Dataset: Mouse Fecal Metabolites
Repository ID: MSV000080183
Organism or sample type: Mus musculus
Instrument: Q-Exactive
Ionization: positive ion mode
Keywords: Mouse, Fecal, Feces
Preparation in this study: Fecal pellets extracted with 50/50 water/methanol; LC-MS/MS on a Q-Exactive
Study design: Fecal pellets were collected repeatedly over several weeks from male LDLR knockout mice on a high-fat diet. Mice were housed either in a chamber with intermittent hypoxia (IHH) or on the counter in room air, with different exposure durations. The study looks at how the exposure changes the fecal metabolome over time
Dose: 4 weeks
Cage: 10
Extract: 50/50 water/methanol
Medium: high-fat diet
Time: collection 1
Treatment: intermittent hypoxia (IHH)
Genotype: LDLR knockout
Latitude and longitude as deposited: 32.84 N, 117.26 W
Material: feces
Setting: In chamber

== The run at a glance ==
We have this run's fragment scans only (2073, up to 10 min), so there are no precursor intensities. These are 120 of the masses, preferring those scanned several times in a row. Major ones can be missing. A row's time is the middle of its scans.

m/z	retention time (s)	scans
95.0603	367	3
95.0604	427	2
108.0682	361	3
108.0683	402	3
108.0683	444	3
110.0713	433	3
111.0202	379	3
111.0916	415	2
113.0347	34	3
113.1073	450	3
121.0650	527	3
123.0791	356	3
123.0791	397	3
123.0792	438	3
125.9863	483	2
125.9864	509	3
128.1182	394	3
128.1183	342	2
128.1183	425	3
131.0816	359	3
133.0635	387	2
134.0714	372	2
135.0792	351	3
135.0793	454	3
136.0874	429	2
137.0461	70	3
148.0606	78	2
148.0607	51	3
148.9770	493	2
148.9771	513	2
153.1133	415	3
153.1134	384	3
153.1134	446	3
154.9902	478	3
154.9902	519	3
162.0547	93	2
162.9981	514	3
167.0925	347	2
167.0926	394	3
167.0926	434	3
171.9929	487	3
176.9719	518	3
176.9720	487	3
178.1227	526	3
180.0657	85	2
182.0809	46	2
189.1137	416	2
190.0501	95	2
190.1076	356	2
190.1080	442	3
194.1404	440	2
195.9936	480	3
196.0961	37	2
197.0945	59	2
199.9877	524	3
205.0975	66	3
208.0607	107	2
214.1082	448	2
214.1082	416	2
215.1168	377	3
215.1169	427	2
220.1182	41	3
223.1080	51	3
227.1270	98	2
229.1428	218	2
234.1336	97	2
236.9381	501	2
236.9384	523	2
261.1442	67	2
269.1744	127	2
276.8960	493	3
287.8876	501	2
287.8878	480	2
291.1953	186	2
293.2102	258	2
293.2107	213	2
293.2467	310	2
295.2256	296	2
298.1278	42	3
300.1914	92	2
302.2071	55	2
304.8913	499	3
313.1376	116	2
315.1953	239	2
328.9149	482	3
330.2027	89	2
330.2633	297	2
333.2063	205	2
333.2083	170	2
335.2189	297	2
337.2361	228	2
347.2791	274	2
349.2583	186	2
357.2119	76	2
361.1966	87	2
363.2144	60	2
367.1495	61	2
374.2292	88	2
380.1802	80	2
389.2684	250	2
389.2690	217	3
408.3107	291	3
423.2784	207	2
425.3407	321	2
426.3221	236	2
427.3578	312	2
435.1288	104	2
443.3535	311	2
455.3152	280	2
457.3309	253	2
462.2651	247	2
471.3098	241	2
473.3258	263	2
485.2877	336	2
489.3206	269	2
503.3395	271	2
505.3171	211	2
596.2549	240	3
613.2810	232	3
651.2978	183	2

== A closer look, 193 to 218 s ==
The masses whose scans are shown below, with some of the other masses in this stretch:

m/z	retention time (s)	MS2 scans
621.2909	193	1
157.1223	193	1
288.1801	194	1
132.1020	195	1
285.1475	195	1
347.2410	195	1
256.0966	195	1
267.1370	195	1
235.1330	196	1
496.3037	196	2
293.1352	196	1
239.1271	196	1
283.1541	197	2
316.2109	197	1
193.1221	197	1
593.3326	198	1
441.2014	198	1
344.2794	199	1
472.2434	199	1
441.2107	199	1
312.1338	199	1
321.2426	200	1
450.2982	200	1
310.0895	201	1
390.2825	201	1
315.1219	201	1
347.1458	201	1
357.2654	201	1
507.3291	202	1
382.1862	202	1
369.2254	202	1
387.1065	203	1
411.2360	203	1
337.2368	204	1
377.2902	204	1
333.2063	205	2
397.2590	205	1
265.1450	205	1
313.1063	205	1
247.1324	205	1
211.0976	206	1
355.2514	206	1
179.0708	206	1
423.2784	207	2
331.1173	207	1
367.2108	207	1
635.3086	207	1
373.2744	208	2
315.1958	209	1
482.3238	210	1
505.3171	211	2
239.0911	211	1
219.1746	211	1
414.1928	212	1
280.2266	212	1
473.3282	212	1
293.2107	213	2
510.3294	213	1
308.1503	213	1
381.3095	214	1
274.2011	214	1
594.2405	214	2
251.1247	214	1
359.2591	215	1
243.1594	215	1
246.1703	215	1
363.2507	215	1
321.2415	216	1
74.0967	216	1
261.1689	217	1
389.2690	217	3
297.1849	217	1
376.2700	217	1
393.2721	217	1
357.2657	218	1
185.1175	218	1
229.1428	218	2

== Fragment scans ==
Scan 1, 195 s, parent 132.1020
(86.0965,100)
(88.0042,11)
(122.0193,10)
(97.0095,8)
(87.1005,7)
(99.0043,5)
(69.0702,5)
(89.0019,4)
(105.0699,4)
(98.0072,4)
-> C6H14NO2+; most likely C6H13NO2 as [M+H]+. No structure assigned.
Chance of each structure for C6H13NO2 [M+H]+:
- Leucine, CC(C)CC(N)C(=O)O (0.13)
- Isoleucine, CCC(C)C(N)C(=O)O (0.06)
- Norleucine, CCCCC(N)C(=O)O (0.04)
- none of these (0.77)
Peaks:
- m/z 86.0965 C5H12N+ (CH2O2 lost)
- m/z 69.0702 C5H9+ (CH5NO2 lost)

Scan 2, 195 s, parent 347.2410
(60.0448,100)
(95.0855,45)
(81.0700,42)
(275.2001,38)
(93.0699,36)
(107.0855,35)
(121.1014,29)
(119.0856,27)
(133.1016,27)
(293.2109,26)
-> Precursor loses 3 H2O to 293.2109. Fragments with one fitting formula: 133.1016 C10H13+, 119.0856 C9H11+, 107.0855 C8H11+, 95.0855 C7H11+, 93.0699 C7H9+, 81.0700 C6H9+, 60.0448 C2H6NO+.

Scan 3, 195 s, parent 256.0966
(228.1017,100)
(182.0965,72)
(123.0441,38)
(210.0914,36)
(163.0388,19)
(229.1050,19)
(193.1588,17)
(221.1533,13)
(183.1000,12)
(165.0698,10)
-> C15H14NO3+; most likely C15H13NO3 as [M+H]+. No structure assigned.
Peaks:
- m/z 228.1017 C14H14NO2+ (CO lost)
- m/z 210.0914 C14H12NO+ (CH2O2 lost)
- m/z 182.0965 C13H12N+ (C2H2O3 lost)
- m/z 165.0698 C13H9+ (C2H5NO3 lost)
- m/z 163.0388 C9H7O3+ (C6H7N lost)
- m/z 123.0441 C7H7O2+ (C8H7NO lost)

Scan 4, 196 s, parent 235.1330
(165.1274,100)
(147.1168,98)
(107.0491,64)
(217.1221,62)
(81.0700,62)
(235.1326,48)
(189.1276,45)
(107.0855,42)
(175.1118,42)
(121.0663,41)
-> Precursor loses H2O to 217.1221, CH2O2 to 189.1276, C2H4O2 to 175.1118. Fragments with one fitting formula: 147.1168 C11H15+, 107.0855 C8H11+, 81.0700 C6H9+.

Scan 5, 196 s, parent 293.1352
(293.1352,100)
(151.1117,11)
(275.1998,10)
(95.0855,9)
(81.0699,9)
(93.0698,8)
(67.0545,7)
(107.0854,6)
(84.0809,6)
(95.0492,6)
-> Fragments with one fitting formula: 107.0854 C8H11+, 95.0855 C7H11+, 93.0698 C7H9+, 84.0809 C5H10N+, 81.0699 C6H9+, 67.0545 C5H7+.

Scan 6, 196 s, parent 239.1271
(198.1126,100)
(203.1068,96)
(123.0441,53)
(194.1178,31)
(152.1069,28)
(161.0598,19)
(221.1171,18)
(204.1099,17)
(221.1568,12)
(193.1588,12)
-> Tentative composition C13H19O4+. Possibly formed in the source. Some main peaks are unassigned, so the spectrum may be mixed.

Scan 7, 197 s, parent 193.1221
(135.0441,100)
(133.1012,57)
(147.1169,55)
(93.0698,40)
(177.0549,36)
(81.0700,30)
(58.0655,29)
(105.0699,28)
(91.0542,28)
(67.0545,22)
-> C12H17O2+; most likely C12H16O2 as [M+H]+. No structure assigned. This scan alone may not settle the call.
Chance of each structure for C12H16O2 [M+H]+:
- Senkyunolide A, CCCCC1OC(=O)C2=C1CCC=C2 (0.33)
- 5-methyl-2-oxatricyclo[6.3.1.04,12]dodec-7-en-3-one, CC1CC=C2CCCC3OC(=O)C1C23 (0.07)
- CCC1(C)C2OC(=O)C3C=CCCC321 (0.03)
- none of these (0.57)
Peaks:
- m/z 147.1169 C11H15+ (CH2O2 lost)
- m/z 135.0441 C8H7O2+ (C4H10 lost)
- m/z 133.1012 C10H13+ (C2H4O2 lost)
- m/z 105.0699 C8H9+ (C4H8O2 lost)
- m/z 93.0698 C7H9+ (C5H8O2 lost)
- m/z 91.0542 C7H7+ (C5H10O2 lost)
- m/z 81.0700 C6H9+ (C6H8O2 lost)
- m/z 67.0545 C5H7+ (C7H10O2 lost)

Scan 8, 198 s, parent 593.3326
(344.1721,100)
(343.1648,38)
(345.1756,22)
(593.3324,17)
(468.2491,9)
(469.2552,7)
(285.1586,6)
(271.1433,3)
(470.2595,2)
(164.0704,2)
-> C33H45N4O6+; most likely C33H44N4O6 as [M+H]+. No structure assigned.
Chance of each structure for C33H44N4O6 [M+H]+:
- CCC1=C(C)C(Cc2[nH]c(C=C3N=C(CC4NC(=O)C(C)C4CC)C(C)=C3CCC(=O)O)c(CCC(=O)O)c2C)NC1=O (in silico) (0.16)
- none of these (0.84)
Peaks:
- m/z 593.3324 precursor
- m/z 469.2552 C28H37O6+ (C5H8N4 lost)
- m/z 468.2491 C26H34N3O5+ (C7H11NO lost)
- m/z 343.1648 C19H23N2O4+
- m/z 285.1586 C17H21N2O2+

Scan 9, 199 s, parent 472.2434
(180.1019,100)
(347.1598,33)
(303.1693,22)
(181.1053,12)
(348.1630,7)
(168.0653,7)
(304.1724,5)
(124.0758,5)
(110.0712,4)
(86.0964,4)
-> Tentative formulas, best first: C25H34N3O6+ 0.15.

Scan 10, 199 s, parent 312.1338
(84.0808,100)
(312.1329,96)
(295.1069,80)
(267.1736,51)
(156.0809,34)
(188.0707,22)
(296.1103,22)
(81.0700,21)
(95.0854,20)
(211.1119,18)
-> Tentative composition C17H18N3O3+.
Peaks:
- m/z 312.1329 precursor
- m/z 295.1069 C17H15N2O3+ (NH3 lost)
- m/z 211.1119 C15H15O+ (C2H3N3O2 lost)
- m/z 188.0707 C11H10NO2+ (C6H8N2O lost)
- m/z 156.0809 C11H10N+ (C6H8N2O3 lost)
- m/z 95.0854 C7H11+
- m/z 84.0808 C5H10N+
- m/z 81.0700 C6H9+

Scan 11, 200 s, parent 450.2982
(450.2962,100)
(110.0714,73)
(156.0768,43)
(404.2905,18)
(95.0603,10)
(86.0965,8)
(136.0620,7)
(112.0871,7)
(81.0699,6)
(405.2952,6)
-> C24H40N3O5+; most likely C24H39N3O5 as [M+H]+. No structure assigned. This scan alone may not settle the call.
Peaks:
- m/z 450.2962 precursor
- m/z 404.2905 C23H38N3O3+ (CH2O2 lost)
- m/z 156.0768 C6H10N3O2+
- m/z 112.0871 C5H10N3+
- m/z 110.0714 C5H8N3+
- m/z 95.0603 C5H7N2+
- m/z 86.0965 C5H12N+
- m/z 81.0699 C6H9+

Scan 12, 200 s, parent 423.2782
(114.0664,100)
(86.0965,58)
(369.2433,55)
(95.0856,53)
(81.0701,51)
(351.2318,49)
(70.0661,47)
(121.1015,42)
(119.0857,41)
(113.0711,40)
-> Fragments with one fitting formula: 119.0857 C9H11+, 113.0711 C5H9N2O+, 95.0856 C7H11+, 86.0965 C5H12N+, 81.0701 C6H9+, 70.0661 C4H8N+.

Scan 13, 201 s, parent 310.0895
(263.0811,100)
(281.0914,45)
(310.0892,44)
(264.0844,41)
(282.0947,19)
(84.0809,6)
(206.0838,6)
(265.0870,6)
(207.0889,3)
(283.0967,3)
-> Tentative composition C17H13N2O4+. The selected precursor is its M+1 isotope peak.

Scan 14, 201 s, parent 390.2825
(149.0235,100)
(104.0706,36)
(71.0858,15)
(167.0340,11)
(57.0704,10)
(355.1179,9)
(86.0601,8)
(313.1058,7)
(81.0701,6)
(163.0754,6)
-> Fragments with one fitting formula: 104.0706 C4H10NO2+, 86.0601 C4H8NO+, 81.0701 C6H9+, 71.0858 C5H11+, 57.0704 C4H9+.

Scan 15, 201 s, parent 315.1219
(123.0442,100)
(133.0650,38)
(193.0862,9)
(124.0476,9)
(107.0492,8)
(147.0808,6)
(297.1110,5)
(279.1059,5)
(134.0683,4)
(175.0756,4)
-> C18H19O5+; most likely C18H18O5 as [M+H]+. No structure assigned. Likely class: Furanoid lignans.
Chance of each structure for C18H18O5 [M+H]+:
- 4-Hydroxyenterolactone, O=C1OCC(Cc2cccc(O)c2)C1Cc1ccc(O)c(O)c1 (0.22)
- none of these (0.78)
Peaks:
- m/z 297.1110 C18H17O4+ (H2O lost)
- m/z 193.0862 C11H13O3+ (C7H6O2 lost)
- m/z 147.0808 C10H11O+ (C8H8O4 lost)
- m/z 133.0650 C9H9O+ (C9H10O4 lost)
- m/z 123.0442 C7H7O2+ (C11H12O3 lost)
- m/z 107.0492 C7H7O+

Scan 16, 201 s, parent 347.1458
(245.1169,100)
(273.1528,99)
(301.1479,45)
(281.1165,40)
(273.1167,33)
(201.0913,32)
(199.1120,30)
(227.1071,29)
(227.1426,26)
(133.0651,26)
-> No annotation.

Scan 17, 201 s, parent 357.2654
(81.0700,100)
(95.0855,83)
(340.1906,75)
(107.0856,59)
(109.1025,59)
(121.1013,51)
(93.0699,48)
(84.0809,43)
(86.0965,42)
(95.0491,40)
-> Fragments with one fitting formula: 109.1025 C8H13+, 107.0856 C8H11+, 95.0855 C7H11+, 93.0699 C7H9+, 86.0965 C5H12N+, 84.0809 C5H10N+, 81.0700 C6H9+.

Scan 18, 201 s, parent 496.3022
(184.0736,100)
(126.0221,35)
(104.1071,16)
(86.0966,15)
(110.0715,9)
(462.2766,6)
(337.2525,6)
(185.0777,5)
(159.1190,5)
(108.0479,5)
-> C23H47NO8P+; most likely C23H46NO8P as [M+H]+. No structure assigned.
Peaks:
- m/z 184.0736 C5H15NO4P+
- m/z 104.1071 C5H14NO+
- m/z 86.0966 C5H12N+

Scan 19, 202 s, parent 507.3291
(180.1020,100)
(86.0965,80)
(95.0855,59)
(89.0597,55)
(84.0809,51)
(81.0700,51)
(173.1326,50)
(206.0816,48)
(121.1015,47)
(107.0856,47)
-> Fragments with one fitting formula: 173.1326 C13H17+, 107.0856 C8H11+, 95.0855 C7H11+, 89.0597 C4H9O2+, 86.0965 C5H12N+, 84.0809 C5H10N+, 81.0700 C6H9+.

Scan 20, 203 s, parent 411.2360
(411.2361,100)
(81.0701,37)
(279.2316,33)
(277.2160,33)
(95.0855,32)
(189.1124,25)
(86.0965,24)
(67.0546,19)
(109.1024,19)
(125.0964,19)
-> Fragments with one fitting formula: 109.1024 C8H13+, 95.0855 C7H11+, 86.0965 C5H12N+, 81.0701 C6H9+, 67.0546 C5H7+.

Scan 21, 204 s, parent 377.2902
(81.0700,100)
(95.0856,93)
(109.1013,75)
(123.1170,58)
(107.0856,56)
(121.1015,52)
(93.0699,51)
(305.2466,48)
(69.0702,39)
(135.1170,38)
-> Fragments with one fitting formula: 135.1170 C10H15+, 123.1170 C9H15+, 109.1013 C8H13+, 107.0856 C8H11+, 95.0856 C7H11+, 93.0699 C7H9+, 81.0700 C6H9+, 69.0702 C5H9+.

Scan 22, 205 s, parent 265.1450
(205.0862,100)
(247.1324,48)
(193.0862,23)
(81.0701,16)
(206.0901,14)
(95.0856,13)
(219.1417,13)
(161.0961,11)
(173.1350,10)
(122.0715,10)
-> Tentative composition C15H21O4+.
Peaks:
- m/z 247.1324 C15H19O3+ (H2O lost)
- m/z 205.0862 C12H13O3+ (C3H8O lost)
- m/z 193.0862 C11H13O3+ (C4H8O lost)
- m/z 161.0961 C11H13O+ (C4H8O3 lost)
- m/z 95.0856 C7H11+ (C8H10O4 lost)
- m/z 81.0701 C6H9+ (C9H12O4 lost)

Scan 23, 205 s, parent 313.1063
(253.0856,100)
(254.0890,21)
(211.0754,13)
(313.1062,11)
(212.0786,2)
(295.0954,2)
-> Tentative composition C18H17O5+.
Chance of each structure for C18H16O5 [M+H]+:
- Combretastatin D-1, O=C1CCc2ccc(O)c(c2)Oc2ccc(cc2)C2OC2CO1 (0.26)
- O=C1CCc2ccc(O)c(c2)Oc2cccc(c2)C2OC2CO1 (0.04)
- none of these (0.70)
Peaks:
- m/z 313.1062 precursor
- m/z 253.0856 C16H13O3+ (C2H4O2 lost)
- m/z 211.0754 C14H11O2+ (C4H6O3 lost)

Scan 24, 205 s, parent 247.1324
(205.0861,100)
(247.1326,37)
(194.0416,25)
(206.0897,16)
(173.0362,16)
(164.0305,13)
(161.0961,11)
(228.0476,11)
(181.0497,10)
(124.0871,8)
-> Tentative composition C15H19O3+.
Peaks:
- m/z 247.1326 precursor
- m/z 205.0861 C12H13O3+ (C3H6 lost)
- m/z 161.0961 C11H13O+ (C4H6O2 lost)

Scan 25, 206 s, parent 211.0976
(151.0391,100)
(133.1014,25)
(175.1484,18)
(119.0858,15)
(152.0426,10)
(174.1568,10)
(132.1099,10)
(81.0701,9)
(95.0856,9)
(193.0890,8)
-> C11H15O4+; most likely C11H14O4 as [M+H]+. No structure assigned.
Peaks:
- m/z 151.0391 C8H7O3+ (C3H8O lost)
- m/z 133.1014 C10H13+ (CH2O4 lost)
- m/z 119.0858 C9H11+ (C2H4O4 lost)
- m/z 95.0856 C7H11+ (C4H4O4 lost)
- m/z 81.0701 C6H9+ (C5H6O4 lost)

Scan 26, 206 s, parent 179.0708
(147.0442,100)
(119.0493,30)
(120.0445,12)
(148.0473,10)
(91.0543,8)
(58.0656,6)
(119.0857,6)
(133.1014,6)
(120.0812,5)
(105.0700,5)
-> Tentatively Methyl 4-hydroxycinnamate, COC(=O)C=Cc1ccc(O)cc1 (C10H10O3, [M+H]+).
Chance of each structure for C10H10O3 [M+H]+:
- Methyl 4-hydroxycinnamate, COC(=O)C=Cc1ccc(O)cc1 (0.63)
- methyl (2E)-3-(3-hydroxyphenyl)acrylate, COC(=O)C=Cc1cccc(O)c1 (0.04)
- none of these (0.33)
Peaks:
- m/z 147.0442 C9H7O2+ (CH4O lost)
- m/z 119.0493 C8H7O+ (C2H4O2 lost)
- m/z 105.0700 C8H9+ (C2H2O3 lost)
- m/z 91.0543 C7H7+ (C3H4O3 lost)

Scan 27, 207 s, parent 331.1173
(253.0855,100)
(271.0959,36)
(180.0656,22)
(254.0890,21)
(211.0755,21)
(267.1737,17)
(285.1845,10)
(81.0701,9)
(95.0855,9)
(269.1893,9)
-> Tentative composition C18H19O6+.
Chance of each structure for C18H18O6 [M+H]+:
- O=C(O)CCc1ccc(O)c(-c2cc(CCC(=O)O)ccc2O)c1 (0.39)
- O=C(O)CCc1ccc(Oc2cc(CCC(=O)O)ccc2O)cc1 (0.04)
- CC(=O)Oc1ccccc1C(O)C(O)c1ccccc1OC(C)=O (0.03)
- none of these (0.54)
Peaks:
- m/z 271.0959 C16H15O4+ (C2H4O2 lost)
- m/z 253.0855 C16H13O3+ (C2H6O3 lost)
- m/z 211.0755 C14H11O2+ (C4H8O4 lost)
- m/z 95.0855 C7H11+
- m/z 81.0701 C6H9+

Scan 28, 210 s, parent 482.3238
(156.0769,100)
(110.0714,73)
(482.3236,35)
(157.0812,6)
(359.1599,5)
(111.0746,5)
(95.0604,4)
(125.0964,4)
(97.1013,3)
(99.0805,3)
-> Tentative formulas, best first: C25H44N3O6+ 0.22; C30H44NO4+ 0.19.

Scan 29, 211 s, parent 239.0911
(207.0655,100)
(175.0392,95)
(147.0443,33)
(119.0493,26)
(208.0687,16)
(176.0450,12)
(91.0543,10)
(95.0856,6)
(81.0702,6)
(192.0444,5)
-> [M+H]+ of C12H14O5, probably Methyl sinapate, COC(=O)C=Cc1cc(OC)c(O)c(OC)c1. Likely class: Cinnamic acids and derivatives.
Chance of each structure for C12H14O5 [M+H]+:
- Methyl sinapate, COC(=O)C=Cc1cc(OC)c(O)c(OC)c1 (0.74)
- methyl 5-hydroxy-4-methoxy-2-(1-methoxyethenyl)benzoate, C=C(OC)c1cc(OC)c(O)cc1C(=O)OC (0.07)
- none of these (0.19)
Peaks:
- m/z 207.0655 C11H11O4+ (CH4O lost)
- m/z 175.0392 C10H7O3+
- m/z 147.0443 C9H7O2+ coumaroyl acylium
- m/z 119.0493 C8H7O+ (C4H8O4 lost)
- m/z 95.0856 C7H11+ (C5H4O5 lost)
- m/z 91.0543 C7H7+ benzyl/tropylium
- m/z 81.0702 C6H9+ (C6H6O5 lost)

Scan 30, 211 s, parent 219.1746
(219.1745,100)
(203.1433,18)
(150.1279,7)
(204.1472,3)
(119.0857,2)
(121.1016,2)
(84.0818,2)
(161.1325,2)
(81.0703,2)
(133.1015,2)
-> C15H23O+; most likely C15H22O as [M+H]+. No structure assigned.
Chance of each structure for C15H22O [M+H]+:
- 3,5-Di-tert-butylbenzaldehyde, CC(C)(C)c1cc(C=O)cc(C(C)(C)C)c1 (0.23)
- none of these (0.77)
Peaks:
- m/z 219.1745 precursor
- m/z 203.1433 C14H19O+ (CH4 lost)
- m/z 161.1325 C12H17+ (C3H6O lost)
- m/z 133.1015 C10H13+ (C5H10O lost)
- m/z 119.0857 C9H11+ (C6H12O lost)
- m/z 81.0703 C6H9+ (C9H14O lost)

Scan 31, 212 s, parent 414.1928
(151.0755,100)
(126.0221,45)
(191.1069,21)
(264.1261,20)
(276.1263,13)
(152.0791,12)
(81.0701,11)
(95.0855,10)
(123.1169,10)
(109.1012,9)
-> C20H32NO6S+; most likely C20H31NO6S as [M+H]+. No structure assigned. This scan alone may not settle the call.
Chance of each structure for C20H31NO6S [M+H]+:
- Cc1c(O)cc2c(c1C)OC(C)(CCCC(C)C(=O)NCCS(=O)(=O)O)CC2 (in silico) (0.15)
- none of these (0.85)
Peaks:
- m/z 276.1263 C12H22NO4S+ (C8H10O2 lost)
- m/z 264.1261 C11H22NO4S+ (C9H10O2 lost)
- m/z 191.1069 C12H15O2+
- m/z 151.0755 C9H11O2+
- m/z 126.0221 C2H8NO3S+
- m/z 123.1169 C9H15+
- m/z 109.1012 C8H13+
- m/z 95.0855 C7H11+
- m/z 81.0701 C6H9+

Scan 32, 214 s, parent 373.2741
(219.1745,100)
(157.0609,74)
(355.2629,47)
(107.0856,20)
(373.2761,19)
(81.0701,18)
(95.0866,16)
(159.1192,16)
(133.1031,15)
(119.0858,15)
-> The ion is C24H37O3+.
Peaks:
- m/z 373.2761 precursor
- m/z 355.2629 C24H35O2+ (H2O lost)
- m/z 219.1745 C15H23O+ (C9H14O2 lost)
- m/z 119.0858 C9H11+
- m/z 107.0856 C8H11+
- m/z 95.0866 C7H11+
- m/z 81.0701 C6H9+

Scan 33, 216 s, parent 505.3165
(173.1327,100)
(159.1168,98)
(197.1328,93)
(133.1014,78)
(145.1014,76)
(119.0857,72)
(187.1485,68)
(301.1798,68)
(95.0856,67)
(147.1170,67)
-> Fragments with one fitting formula: 173.1327 C13H17+, 159.1168 C12H15+, 147.1170 C11H15+, 145.1014 C11H13+, 133.1014 C10H13+, 119.0857 C9H11+, 95.0856 C7H11+.

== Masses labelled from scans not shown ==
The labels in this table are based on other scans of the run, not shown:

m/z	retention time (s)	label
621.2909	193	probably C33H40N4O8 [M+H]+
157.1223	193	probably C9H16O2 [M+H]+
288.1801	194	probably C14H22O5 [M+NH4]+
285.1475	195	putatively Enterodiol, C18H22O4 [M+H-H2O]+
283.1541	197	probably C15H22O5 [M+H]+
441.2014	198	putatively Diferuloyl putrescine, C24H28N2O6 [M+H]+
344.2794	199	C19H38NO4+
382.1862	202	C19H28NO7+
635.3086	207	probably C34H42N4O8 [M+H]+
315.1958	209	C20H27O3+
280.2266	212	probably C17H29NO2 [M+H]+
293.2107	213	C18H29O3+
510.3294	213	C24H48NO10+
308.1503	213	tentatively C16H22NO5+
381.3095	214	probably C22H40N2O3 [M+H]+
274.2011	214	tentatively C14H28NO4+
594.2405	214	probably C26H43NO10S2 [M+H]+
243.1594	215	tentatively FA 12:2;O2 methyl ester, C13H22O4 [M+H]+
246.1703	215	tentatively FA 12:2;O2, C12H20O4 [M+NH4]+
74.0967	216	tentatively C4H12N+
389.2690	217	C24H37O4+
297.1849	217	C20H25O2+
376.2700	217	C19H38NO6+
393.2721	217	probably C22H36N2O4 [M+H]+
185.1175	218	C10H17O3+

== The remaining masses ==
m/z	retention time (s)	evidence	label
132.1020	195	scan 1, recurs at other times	probably C6H13NO2 [M+H]+ (perhaps background, or a peak's tail)
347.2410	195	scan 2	not assigned
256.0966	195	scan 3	probably C15H13NO3 [M+H]+
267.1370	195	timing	probably [M+H-2H2O]+ of the molecule that gives 285.1475 (putatively Enterodiol)
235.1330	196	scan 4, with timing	probably [M+H-2H2O]+ of the molecule that gives 288.1801 (C14H22O5)
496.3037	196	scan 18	probably C23H46NO8P [M+H]+
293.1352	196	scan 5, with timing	probably [M+Na]+ of the molecule that gives 288.1801 (C14H22O5)
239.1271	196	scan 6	tentatively C13H19O4+ (the spectrum may be mixed)
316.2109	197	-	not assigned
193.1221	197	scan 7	probably C12H16O2 [M+H]+
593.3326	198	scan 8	probably C33H44N4O6 [M+H]+
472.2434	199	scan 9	not assigned
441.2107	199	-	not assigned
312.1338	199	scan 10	tentatively C17H18N3O3+
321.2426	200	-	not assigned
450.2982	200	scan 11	probably C24H39N3O5 [M+H]+
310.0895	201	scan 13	perhaps an isotope peak of C17H13N2O4+
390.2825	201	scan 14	not assigned
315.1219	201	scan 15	probably C18H18O5 [M+H]+
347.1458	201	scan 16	not assigned
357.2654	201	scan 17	not assigned
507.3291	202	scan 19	not assigned
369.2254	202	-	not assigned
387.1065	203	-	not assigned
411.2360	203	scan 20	not assigned
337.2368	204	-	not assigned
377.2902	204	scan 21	not assigned
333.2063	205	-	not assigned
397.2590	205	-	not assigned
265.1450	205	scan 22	tentatively C15H21O4+
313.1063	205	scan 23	tentatively C18H17O5+
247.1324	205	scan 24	tentatively C15H19O3+
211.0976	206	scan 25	probably C11H14O4 [M+H]+
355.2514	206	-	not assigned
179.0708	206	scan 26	tentatively Methyl 4-hydroxycinnamate, C10H10O3 [M+H]+
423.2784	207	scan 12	not assigned
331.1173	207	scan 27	tentatively C18H19O6+
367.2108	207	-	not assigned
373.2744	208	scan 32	C24H37O3+
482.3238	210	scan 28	not assigned
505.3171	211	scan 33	not assigned
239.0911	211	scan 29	likely Methyl sinapate, C12H14O5 [M+H]+
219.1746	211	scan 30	probably C15H22O [M+H]+
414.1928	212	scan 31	probably C20H31NO6S [M+H]+
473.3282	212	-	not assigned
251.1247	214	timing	probably [M+Na]+ of the molecule that gives 246.1703 (tentatively FA 12:2;O2)
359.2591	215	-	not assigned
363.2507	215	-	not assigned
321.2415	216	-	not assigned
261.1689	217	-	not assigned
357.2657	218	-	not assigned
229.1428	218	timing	probably [M+H]+ of the molecule that gives 246.1703 (tentatively FA 12:2;O2)

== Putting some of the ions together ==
- At 194 s, 3 masses probably come from one molecule, C14H22O5: 288.1801 [M+NH4]+, 293.1352 [M+Na]+ and 235.1330 [M+H-2H2O]+.
- At 195 s, 2 masses probably come from one molecule, putatively Enterodiol (C18H22O4): 285.1475 [M+H-H2O]+ and 267.1370 [M+H-2H2O]+.
- At 215 s, 3 masses probably come from one molecule, tentatively FA 12:2;O2 (C12H20O4): 246.1703 [M+NH4]+, 229.1428 [M+H]+ and 251.1247 [M+Na]+.